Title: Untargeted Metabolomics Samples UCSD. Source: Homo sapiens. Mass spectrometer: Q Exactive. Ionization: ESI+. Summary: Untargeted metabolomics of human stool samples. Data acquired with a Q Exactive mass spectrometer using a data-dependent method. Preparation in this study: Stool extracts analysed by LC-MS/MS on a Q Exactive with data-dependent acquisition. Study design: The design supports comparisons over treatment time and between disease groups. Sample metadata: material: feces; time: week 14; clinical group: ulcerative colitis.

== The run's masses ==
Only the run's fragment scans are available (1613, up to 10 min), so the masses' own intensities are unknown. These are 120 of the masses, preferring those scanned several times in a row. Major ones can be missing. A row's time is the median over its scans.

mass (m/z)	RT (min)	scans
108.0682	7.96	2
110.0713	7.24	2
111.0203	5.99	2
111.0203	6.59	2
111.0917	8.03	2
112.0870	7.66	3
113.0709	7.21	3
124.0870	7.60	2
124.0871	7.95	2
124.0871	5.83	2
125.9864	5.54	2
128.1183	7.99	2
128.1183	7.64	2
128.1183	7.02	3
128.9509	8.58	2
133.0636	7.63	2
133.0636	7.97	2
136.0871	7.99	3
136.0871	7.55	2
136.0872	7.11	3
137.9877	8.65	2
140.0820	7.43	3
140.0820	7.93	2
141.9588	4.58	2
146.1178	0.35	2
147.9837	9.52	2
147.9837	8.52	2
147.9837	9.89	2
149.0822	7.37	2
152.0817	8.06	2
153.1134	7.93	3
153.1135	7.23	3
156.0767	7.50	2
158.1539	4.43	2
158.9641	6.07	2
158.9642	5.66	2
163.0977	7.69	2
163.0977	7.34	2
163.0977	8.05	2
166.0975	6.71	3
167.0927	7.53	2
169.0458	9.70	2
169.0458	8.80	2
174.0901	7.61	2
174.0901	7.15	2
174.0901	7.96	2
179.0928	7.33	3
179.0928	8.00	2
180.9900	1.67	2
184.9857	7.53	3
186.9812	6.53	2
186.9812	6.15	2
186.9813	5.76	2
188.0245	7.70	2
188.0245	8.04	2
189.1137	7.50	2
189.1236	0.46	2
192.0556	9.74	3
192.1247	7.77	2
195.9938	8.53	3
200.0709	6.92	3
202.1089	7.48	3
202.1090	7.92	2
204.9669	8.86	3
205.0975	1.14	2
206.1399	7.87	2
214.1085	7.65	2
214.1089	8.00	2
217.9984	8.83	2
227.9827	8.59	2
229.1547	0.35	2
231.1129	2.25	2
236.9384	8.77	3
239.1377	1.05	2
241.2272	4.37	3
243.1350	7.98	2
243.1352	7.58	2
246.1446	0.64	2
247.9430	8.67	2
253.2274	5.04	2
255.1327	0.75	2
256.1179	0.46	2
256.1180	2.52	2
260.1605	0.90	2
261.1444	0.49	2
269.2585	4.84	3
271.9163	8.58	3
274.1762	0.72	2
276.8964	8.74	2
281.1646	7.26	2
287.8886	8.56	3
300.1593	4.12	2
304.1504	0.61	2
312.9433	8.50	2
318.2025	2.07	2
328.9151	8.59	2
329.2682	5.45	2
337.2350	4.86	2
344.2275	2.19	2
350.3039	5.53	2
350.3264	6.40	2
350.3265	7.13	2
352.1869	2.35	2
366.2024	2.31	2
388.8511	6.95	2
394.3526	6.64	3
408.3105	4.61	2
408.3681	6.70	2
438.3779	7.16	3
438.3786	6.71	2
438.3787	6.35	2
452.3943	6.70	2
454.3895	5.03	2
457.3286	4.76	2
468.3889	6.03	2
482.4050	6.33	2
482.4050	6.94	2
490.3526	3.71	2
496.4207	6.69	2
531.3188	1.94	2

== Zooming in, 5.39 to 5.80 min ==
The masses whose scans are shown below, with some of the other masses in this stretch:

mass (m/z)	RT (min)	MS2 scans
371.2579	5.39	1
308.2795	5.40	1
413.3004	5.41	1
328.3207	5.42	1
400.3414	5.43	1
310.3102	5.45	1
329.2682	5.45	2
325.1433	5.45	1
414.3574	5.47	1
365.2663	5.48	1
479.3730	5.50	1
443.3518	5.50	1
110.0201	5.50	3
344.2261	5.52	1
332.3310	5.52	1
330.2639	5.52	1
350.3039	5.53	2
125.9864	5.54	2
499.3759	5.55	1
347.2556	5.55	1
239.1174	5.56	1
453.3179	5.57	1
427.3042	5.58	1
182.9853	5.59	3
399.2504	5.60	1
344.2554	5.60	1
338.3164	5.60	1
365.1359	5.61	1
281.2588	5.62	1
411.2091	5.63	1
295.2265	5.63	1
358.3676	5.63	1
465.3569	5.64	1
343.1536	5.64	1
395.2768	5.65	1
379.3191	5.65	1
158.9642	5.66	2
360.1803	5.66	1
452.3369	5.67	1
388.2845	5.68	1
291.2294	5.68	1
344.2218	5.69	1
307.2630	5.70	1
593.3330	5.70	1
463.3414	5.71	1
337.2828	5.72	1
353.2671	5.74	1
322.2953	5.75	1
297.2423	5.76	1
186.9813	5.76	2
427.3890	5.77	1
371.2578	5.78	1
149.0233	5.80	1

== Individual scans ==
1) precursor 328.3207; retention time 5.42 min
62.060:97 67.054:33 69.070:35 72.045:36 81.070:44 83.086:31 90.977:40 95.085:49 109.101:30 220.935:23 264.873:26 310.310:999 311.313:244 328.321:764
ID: Likely formula C20H41NO2 ([M+H]+, ion C20H42NO2+).
Peaks: 62.060 = C2H8NO+; 81.070 = C6H9+; 95.085 = C7H11+; 310.310 = C20H40NO+ (loss of H2O); 328.321 = precursor

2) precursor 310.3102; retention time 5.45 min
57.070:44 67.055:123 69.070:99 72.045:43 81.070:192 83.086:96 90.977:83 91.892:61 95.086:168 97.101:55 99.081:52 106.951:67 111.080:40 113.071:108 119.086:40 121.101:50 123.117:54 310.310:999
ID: The ion is C20H40NO+.
Peaks: 57.070 = C4H9+; 67.055 = C5H7+; 69.070 = C5H9+; 72.045 = C3H6NO+; 81.070 = C6H9+; 83.086 = C6H11+; 95.086 = C7H11+; 97.101 = C7H13+; 99.081 = C6H11O+; 111.080 = C7H11O+ (loss of C13H29N); 119.086 = C9H11+; 121.101 = C9H13+; 123.117 = C9H15+ (loss of C11H25NO); 310.310 = precursor

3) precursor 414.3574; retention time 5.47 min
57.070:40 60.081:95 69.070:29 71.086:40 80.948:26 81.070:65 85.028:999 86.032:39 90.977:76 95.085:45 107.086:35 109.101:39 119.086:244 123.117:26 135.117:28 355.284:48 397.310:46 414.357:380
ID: CAR 17:0, C24H47NO4, [M+H]+; acylcarnitine by its class-specific fragments.
Peaks: 60.081 = C3H10N+; 81.070 = C6H9+; 85.028 = C4H5O2+; 95.085 = C7H11+; 119.086 = C9H11+; 355.284 = C21H39O4+ (loss of C3H9N); 414.357 = precursor

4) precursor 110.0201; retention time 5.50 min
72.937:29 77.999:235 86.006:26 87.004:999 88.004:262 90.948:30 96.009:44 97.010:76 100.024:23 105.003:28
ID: Likely inorganic or metal-containing ion.

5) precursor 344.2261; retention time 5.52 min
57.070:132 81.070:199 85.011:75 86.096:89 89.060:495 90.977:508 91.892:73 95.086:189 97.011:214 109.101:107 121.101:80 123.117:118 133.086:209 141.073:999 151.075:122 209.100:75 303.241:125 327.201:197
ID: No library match. No formula scored well. Fragments with one fitting formula: 133.086 C6H13O3+, 123.117 C9H15+, 121.101 C9H13+, 109.101 C8H13+, 95.086 C7H11+, 89.060 C4H9O2+, 86.096 C5H12N+, 81.070 C6H9+, 57.070 C4H9+. Commonly read as 133.086 (polyethylene glycol unit), 89.060 (polyethylene glycol unit), though other structures fit.

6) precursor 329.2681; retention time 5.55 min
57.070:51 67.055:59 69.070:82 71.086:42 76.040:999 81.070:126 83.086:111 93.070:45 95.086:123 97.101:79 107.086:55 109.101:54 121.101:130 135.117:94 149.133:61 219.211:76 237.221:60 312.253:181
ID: Likely formula C19H36O4 ([M+H]+, ion C19H37O4+). Much of the strong signal is not assigned to this ion.

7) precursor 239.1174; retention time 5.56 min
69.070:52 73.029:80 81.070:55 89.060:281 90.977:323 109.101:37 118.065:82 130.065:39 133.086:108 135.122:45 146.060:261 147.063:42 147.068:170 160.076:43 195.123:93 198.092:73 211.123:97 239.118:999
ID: Tentative composition C15H15N2O+. The call may need more than this one scan.

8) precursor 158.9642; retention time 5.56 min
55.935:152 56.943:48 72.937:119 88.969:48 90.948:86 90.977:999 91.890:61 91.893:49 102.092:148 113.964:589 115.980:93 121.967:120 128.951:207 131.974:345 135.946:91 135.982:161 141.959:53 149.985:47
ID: Likely salt cluster ion.

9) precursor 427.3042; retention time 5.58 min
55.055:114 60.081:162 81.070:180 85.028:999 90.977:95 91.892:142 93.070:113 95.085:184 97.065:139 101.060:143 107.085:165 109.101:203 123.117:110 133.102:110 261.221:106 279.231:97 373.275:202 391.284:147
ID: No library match. No formula scored well. Mass differences fit 2 H2O to 391.284. Fragments with one fitting formula: 133.102 C10H13+, 123.117 C9H15+, 109.101 C8H13+, 107.085 C8H11+, 101.060 C5H9O2+, 97.065 C6H9O+, 95.085 C7H11+, 93.070 C7H9+, 85.028 C4H5O2+, 81.070 C6H9+, 60.081 C3H10N+, 55.055 C4H7+. Commonly read as 85.028 (the acylcarnitine marker), though other structures fit.

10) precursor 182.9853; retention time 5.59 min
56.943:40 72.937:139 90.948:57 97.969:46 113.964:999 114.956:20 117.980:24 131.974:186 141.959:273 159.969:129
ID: Likely inorganic or metal-containing ion.

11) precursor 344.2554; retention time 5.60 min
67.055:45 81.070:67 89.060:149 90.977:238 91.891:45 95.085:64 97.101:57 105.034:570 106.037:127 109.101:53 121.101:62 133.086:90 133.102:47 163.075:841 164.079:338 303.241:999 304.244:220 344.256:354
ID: The ion is C20H35NNaO2+. This ion alone may not settle the call.

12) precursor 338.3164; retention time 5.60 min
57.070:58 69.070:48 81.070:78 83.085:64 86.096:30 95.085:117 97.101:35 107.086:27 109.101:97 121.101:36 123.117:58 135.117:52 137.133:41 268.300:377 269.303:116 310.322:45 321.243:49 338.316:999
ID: Tentative composition C20H40N3O+.
Peaks: 57.070 = C4H9+; 69.070 = C5H9+; 81.070 = C6H9+; 83.085 = C6H11+; 86.096 = C5H12N+; 95.085 = C7H11+; 97.101 = C7H13+; 107.086 = C8H11+; 109.101 = C8H13+; 121.101 = C9H13+; 123.117 = C9H15+; 135.117 = C10H15+; 137.133 = C10H17+; 268.300 = C18H38N+ (loss of C2H2N2O); 310.322 = C19H40N3+ (loss of CO); 338.316 = precursor

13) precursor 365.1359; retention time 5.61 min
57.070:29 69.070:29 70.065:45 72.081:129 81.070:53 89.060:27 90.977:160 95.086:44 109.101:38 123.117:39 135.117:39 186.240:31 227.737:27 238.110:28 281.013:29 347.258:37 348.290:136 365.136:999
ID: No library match. No formula scored well. Fragments with one fitting formula: 135.117 C10H15+, 123.117 C9H15+, 109.101 C8H13+, 95.086 C7H11+, 89.060 C4H9O2+, 81.070 C6H9+, 72.081 C4H10N+, 70.065 C4H8N+, 69.070 C5H9+, 57.070 C4H9+. Commonly read as 89.060 (polyethylene glycol unit), 70.065 (proline immonium), though other structures fit.

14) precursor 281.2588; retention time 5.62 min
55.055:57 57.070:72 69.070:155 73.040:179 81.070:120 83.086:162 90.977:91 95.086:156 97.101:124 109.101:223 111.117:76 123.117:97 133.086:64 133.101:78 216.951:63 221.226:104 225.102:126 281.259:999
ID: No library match. No formula scored well. Fragments with one fitting formula: 123.117 C9H15+, 111.117 C8H15+, 109.101 C8H13+, 97.101 C7H13+, 95.086 C7H11+, 83.086 C6H11+, 81.070 C6H9+, 73.040 C2H5N2O+, 69.070 C5H9+, 57.070 C4H9+, 55.055 C4H7+.

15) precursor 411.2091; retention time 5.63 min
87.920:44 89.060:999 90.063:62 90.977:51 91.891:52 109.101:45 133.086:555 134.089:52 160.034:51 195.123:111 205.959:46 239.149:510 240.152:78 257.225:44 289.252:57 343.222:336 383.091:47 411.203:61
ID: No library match. No formula scored well. Fragments with one fitting formula: 133.086 C6H13O3+, 89.060 C4H9O2+. Commonly read as 133.086 (polyethylene glycol unit), 89.060 (polyethylene glycol unit), though other structures fit.

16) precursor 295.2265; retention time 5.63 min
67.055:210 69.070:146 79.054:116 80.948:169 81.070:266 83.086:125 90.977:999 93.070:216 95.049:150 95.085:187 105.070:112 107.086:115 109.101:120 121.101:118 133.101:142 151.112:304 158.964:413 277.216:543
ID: Likely formula C18H30O3 ([M+H]+, ion C18H31O3+).
Peaks: 67.055 = C5H7+; 69.070 = C5H9+; 79.054 = C6H7+; 81.070 = C6H9+; 83.086 = C6H11+; 93.070 = C7H9+; 95.049 = C6H7O+; 95.085 = C7H11+; 105.070 = C8H9+ (loss of C10H22O3); 107.086 = C8H11+ (loss of C10H20O3); 109.101 = C8H13+ (loss of C10H18O3); 121.101 = C9H13+ (loss of C9H18O3); 133.101 = C10H13+ (loss of C8H18O3); 151.112 = C10H15O+ (loss of C8H16O2); 277.216 = C18H29O2+ (loss of H2O)

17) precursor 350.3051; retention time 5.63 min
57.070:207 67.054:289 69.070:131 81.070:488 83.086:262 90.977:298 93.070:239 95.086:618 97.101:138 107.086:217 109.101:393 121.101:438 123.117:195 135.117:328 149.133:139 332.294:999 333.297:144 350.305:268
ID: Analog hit: FA 16:1 | [M+H-H2O]+ | delta +113.0841 | +C6H11NO. 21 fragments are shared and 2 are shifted. That gives C22H40NO2+. The scaffold is a hypothesis.
Peaks: 57.070 = C4H9+; 67.054 = C5H7+; 69.070 = C5H9+; 81.070 = C6H9+; 83.086 = C6H11+; 93.070 = C7H9+; 95.086 = C7H11+; 97.101 = C7H13+; 107.086 = C8H11+; 109.101 = C8H13+; 121.101 = C9H13+; 123.117 = C9H15+; 135.117 = C10H15+; 149.133 = C11H17+; 332.294 = C22H38NO+ (loss of H2O); 350.305 = precursor

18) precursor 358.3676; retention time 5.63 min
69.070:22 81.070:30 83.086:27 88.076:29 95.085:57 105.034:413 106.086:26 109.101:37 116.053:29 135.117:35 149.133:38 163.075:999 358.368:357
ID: The ion is C22H48NO2+.

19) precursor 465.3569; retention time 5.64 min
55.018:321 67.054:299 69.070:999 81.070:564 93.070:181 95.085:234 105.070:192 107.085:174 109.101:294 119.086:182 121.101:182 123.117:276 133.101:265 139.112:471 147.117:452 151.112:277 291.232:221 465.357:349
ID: Tentative composition C28H49O5+.
Peaks: 55.018 = C3H3O+; 67.054 = C5H7+; 69.070 = C5H9+; 81.070 = C6H9+; 93.070 = C7H9+; 95.085 = C7H11+; 105.070 = C8H9+; 107.085 = C8H11+; 109.101 = C8H13+; 119.086 = C9H11+; 121.101 = C9H13+; 123.117 = C9H15+; 133.101 = C10H13+; 139.112 = C9H15O+; 147.117 = C11H15+; 151.112 = C10H15O+; 291.232 = C19H31O2+ (loss of C9H18O3); 465.357 = precursor

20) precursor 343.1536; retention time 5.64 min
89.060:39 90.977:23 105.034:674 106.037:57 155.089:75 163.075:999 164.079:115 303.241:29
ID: [M+H]+ of C20H22O5; best candidate, uncertain: Di(propylene glycol) dibenzoate, CC(COCC(C)OC(=O)c1ccccc1)OC(=O)c1ccccc1.
Peaks: 105.034 = C7H5O+; 163.075 = C10H11O2+ (loss of C10H12O3)
Structure candidates for C20H22O5 [M+H]+, most likely first: Di(propylene glycol) dibenzoate, CC(COCC(C)OC(=O)c1ccccc1)OC(=O)c1ccccc1: 60%; 2-(2-benzoyloxypropoxy)propyl benzoate, CC(COC(=O)c1ccccc1)OCC(C)OC(=O)c1ccccc1: 11%; 3-(3-benzoyloxypropoxy)propyl benzoate, O=C(OCCCOCCCOC(=O)c1ccccc1)c1ccccc1: 10%; 2-(1-benzoyloxypropan-2-yloxy)propyl benzoate, CC(COC(=O)c1ccccc1)OC(C)COC(=O)c1ccccc1: 9%; something else: 10%

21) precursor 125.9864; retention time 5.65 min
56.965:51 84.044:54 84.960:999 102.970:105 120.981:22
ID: Probably not a sample metabolite as such: calcium adduct ion, CaC3H4NO2+.

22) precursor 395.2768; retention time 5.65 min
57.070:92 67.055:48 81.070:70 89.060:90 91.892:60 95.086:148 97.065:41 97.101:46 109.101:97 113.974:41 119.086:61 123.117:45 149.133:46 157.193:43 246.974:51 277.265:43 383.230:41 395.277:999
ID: Likely formula C21H40O5 ([M+Na]+, ion C21H40NaO5+). This ion alone may not settle the call.
Peaks: 57.070 = C4H9+; 67.055 = C5H7+; 81.070 = C6H9+; 95.086 = C7H11+; 97.065 = C6H9O+; 97.101 = C7H13+; 109.101 = C8H13+; 119.086 = C9H11+; 123.117 = C9H15+; 149.133 = C11H17+; 395.277 = precursor

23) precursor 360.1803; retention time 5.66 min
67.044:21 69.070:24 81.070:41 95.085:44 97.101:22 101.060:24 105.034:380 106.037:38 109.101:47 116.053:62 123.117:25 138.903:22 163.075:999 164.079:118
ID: Appears at about the same time as scan 20, and together they fit one molecule, C20H22O5, as [M+H]+ there and [M+NH4]+ here. [M+NH4]+ of C20H22O5; best candidate, uncertain: Di(propylene glycol) dibenzoate, CC(COCC(C)OC(=O)c1ccccc1)OC(=O)c1ccccc1. Likely class: Benzene and substituted derivatives.
Peaks: 81.070 = C6H9+; 95.085 = C7H11+; 105.034 = C7H5O+; 109.101 = C8H13+; 163.075 = C10H11O2+ (loss of C10H15NO3)
Structure candidates for C20H22O5 [M+NH4]+, most likely first: Di(propylene glycol) dibenzoate, CC(COCC(C)OC(=O)c1ccccc1)OC(=O)c1ccccc1: 62%; 2-(2-benzoyloxypropoxy)propyl benzoate, CC(COC(=O)c1ccccc1)OCC(C)OC(=O)c1ccccc1: 14%; 2-(1-benzoyloxypropan-2-yloxy)propyl benzoate, CC(COC(=O)c1ccccc1)OC(C)COC(=O)c1ccccc1: 6%; 3-(3-benzoyloxypropoxy)propyl benzoate, O=C(OCCCOCCCOC(=O)c1ccccc1)c1ccccc1: 4%; something else: 14%

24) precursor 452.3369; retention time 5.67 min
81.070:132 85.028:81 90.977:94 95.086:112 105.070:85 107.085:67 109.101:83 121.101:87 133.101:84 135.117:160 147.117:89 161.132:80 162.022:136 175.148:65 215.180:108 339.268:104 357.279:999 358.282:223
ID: Likely formula C26H42O5 ([M+NH4]+, ion C26H46NO5+).
Peaks: 81.070 = C6H9+; 85.028 = C4H5O2+; 95.086 = C7H11+; 105.070 = C8H9+; 107.085 = C8H11+; 109.101 = C8H13+; 121.101 = C9H13+; 133.101 = C10H13+; 135.117 = C10H15+; 147.117 = C11H15+; 161.132 = C12H17+; 175.148 = C13H19+; 215.180 = C16H23+; 339.268 = C24H35O+; 357.279 = C24H37O2+
Structure candidates for C26H42O5 [M+NH4]+, most likely first: CC(=O)OC1CCC2(C)C(CCC3C2CC(O)C2(C)C(C(C)CCC(=O)O)CCC32)C1: 25%; CC(=O)OC1CCC2(C)C(C1)CC(O)C1C2CCC2(C)C(C(C)CCC(=O)O)CCC12: 13%; CC(=O)OC1CC2CC(O)CCC2(C)C2CCC3(C)C(C(C)CCC(=O)O)CCC3C12: 13%; CC(=O)OC1CC2C(CCC3CC(O)CCC32C)C2CCC(C(C)CCC(=O)O)C12C: 7%; something else: 42%

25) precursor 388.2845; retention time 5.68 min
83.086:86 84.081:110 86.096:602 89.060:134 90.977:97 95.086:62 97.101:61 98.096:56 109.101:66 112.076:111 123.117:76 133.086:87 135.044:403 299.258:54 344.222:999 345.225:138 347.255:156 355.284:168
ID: Likely formula C24H37NO3 ([M+H]+, ion C24H38NO3+).
Peaks: 83.086 = C6H11+; 84.081 = C5H10N+; 86.096 = C5H12N+; 95.086 = C7H11+; 97.101 = C7H13+; 98.096 = C6H12N+; 109.101 = C8H13+; 112.076 = C6H10NO+; 123.117 = C9H15+; 135.044 = C8H7O2+; 299.258 = C18H35O3+ (loss of C6H3N); 344.222 = C21H30NO3+ (loss of C3H8)
Structure candidates for C24H37NO3 [M+H]+, most likely first: O=C(CCCCCCCCCCCc1ccc2c(c1)OCO2)N1CCCCC1 (in silico): 18%; something else: 82%

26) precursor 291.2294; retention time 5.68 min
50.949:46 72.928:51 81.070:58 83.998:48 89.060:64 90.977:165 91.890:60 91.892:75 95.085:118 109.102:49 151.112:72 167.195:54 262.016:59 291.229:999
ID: The ion is C17H32NaO2+. This ion alone may not settle the call.

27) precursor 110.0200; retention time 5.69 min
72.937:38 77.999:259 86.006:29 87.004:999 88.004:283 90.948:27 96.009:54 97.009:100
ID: Likely inorganic or metal-containing ion.

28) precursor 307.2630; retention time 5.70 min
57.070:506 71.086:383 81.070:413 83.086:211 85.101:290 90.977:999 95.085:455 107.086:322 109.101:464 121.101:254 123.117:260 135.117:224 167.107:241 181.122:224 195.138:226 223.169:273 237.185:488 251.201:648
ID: The ion is C20H35O2+.
Peaks: 57.070 = C4H9+; 71.086 = C5H11+; 81.070 = C6H9+; 83.086 = C6H11+; 85.101 = C6H13+; 95.085 = C7H11+; 107.086 = C8H11+; 109.101 = C8H13+ (loss of C12H22O2); 121.101 = C9H13+ (loss of C11H22O2); 123.117 = C9H15+ (loss of C11H20O2); 135.117 = C10H15+ (loss of C10H20O2); 167.107 = C10H15O2+ (loss of C10H20); 181.122 = C11H17O2+ (loss of C9H18); 195.138 = C12H19O2+ (loss of C8H16); 223.169 = C14H23O2+ (loss of C6H12); 237.185 = C15H25O2+ (loss of C5H10); 251.201 = C16H27O2+ (loss of C4H8)

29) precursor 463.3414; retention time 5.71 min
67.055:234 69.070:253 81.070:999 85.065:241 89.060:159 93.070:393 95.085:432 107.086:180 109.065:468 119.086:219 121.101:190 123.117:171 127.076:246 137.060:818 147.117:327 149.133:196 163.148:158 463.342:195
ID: The ion is C28H47O5+.
Peaks: 67.055 = C5H7+; 69.070 = C5H9+; 81.070 = C6H9+; 85.065 = C5H9O+; 93.070 = C7H9+; 95.085 = C7H11+; 107.086 = C8H11+; 109.065 = C7H9O+; 119.086 = C9H11+; 121.101 = C9H13+; 123.117 = C9H15+; 127.076 = C7H11O2+; 137.060 = C8H9O2+; 147.117 = C11H15+; 149.133 = C11H17+; 163.148 = C12H19+; 463.342 = precursor

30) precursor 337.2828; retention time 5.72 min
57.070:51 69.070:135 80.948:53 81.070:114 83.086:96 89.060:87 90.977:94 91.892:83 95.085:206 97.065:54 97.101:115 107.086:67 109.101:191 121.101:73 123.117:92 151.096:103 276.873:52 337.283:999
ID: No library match. No formula scored well. Fragments with one fitting formula: 123.117 C9H15+, 121.101 C9H13+, 109.101 C8H13+, 107.086 C8H11+, 97.101 C7H13+, 97.065 C6H9O+, 95.085 C7H11+, 89.060 C4H9O2+, 83.086 C6H11+, 81.070 C6H9+, 69.070 C5H9+, 57.070 C4H9+. Commonly read as 89.060 (polyethylene glycol unit), though other structures fit.

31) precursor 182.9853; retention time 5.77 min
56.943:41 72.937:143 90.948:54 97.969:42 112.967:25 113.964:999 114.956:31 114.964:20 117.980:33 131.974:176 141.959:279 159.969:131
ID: Likely inorganic or metal-containing ion.

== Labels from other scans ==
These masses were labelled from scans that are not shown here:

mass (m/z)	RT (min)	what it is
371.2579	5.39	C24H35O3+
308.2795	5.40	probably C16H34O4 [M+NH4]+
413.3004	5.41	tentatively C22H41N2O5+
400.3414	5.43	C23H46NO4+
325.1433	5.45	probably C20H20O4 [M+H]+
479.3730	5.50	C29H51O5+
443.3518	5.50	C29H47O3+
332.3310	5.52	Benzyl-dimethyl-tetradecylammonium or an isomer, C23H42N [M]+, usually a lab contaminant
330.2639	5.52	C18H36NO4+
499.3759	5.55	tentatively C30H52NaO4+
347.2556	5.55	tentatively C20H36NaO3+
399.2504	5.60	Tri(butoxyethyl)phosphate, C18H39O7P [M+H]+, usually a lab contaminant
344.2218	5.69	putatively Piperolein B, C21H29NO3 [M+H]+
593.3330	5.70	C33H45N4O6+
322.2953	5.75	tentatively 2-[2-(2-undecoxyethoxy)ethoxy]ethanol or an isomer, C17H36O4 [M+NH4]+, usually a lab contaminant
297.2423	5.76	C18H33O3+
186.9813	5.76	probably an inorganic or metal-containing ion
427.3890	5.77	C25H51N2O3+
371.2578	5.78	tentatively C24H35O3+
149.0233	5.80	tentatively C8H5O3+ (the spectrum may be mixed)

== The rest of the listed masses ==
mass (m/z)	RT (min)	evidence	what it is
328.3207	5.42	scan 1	probably C20H41NO2 [M+H]+
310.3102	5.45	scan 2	C20H40NO+
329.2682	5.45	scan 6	probably C19H36O4 [M+H]+ (the spectrum may be mixed)
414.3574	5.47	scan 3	CAR 17:0, C24H47NO4 [M+H]+
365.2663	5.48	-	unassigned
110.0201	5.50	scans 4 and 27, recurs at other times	probably an inorganic or metal-containing ion (perhaps background, or a peak's tail)
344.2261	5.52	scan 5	unassigned
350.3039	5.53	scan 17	C22H40NO2+
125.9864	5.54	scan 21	probably a calcium adduct ion
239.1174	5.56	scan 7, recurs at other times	tentatively C15H15N2O+ (perhaps background, or a peak's tail)
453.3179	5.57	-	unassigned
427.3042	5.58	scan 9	unassigned
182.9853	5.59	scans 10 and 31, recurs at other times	probably an inorganic or metal-containing ion (perhaps background, or a peak's tail)
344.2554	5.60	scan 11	probably C20H35NNaO2+
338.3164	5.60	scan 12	tentatively C20H40N3O+
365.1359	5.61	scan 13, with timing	probably [M+Na]+ of the molecule that gives 343.1536 (tentatively Di(propylene glycol) dibenzoate), usually a lab contaminant
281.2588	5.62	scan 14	unassigned
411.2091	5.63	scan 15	unassigned
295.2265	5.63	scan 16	probably C18H30O3 [M+H]+
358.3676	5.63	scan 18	probably C22H48NO2+
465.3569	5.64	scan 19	tentatively C28H49O5+
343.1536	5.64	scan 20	tentatively Di(propylene glycol) dibenzoate, C20H22O5 [M+H]+, usually a lab contaminant
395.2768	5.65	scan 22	probably C21H40O5 [M+Na]+
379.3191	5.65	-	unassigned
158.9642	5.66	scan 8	probably a salt cluster ion
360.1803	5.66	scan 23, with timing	probably [M+NH4]+ of the molecule that gives 343.1536 (tentatively Di(propylene glycol) dibenzoate), usually a lab contaminant
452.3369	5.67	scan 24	probably C26H42O5 [M+NH4]+
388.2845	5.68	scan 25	probably C24H37NO3 [M+H]+
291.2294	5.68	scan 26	probably C17H32NaO2+
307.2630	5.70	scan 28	C20H35O2+
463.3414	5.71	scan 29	C28H47O5+
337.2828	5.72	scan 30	unassigned
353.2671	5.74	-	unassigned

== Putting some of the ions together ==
- At 5.64 min, 3 masses probably come from one molecule, tentatively Di(propylene glycol) dibenzoate (C20H22O5), usually a lab contaminant: 343.1536 [M+H]+, 365.1359 [M+Na]+ and 360.1803 [M+NH4]+.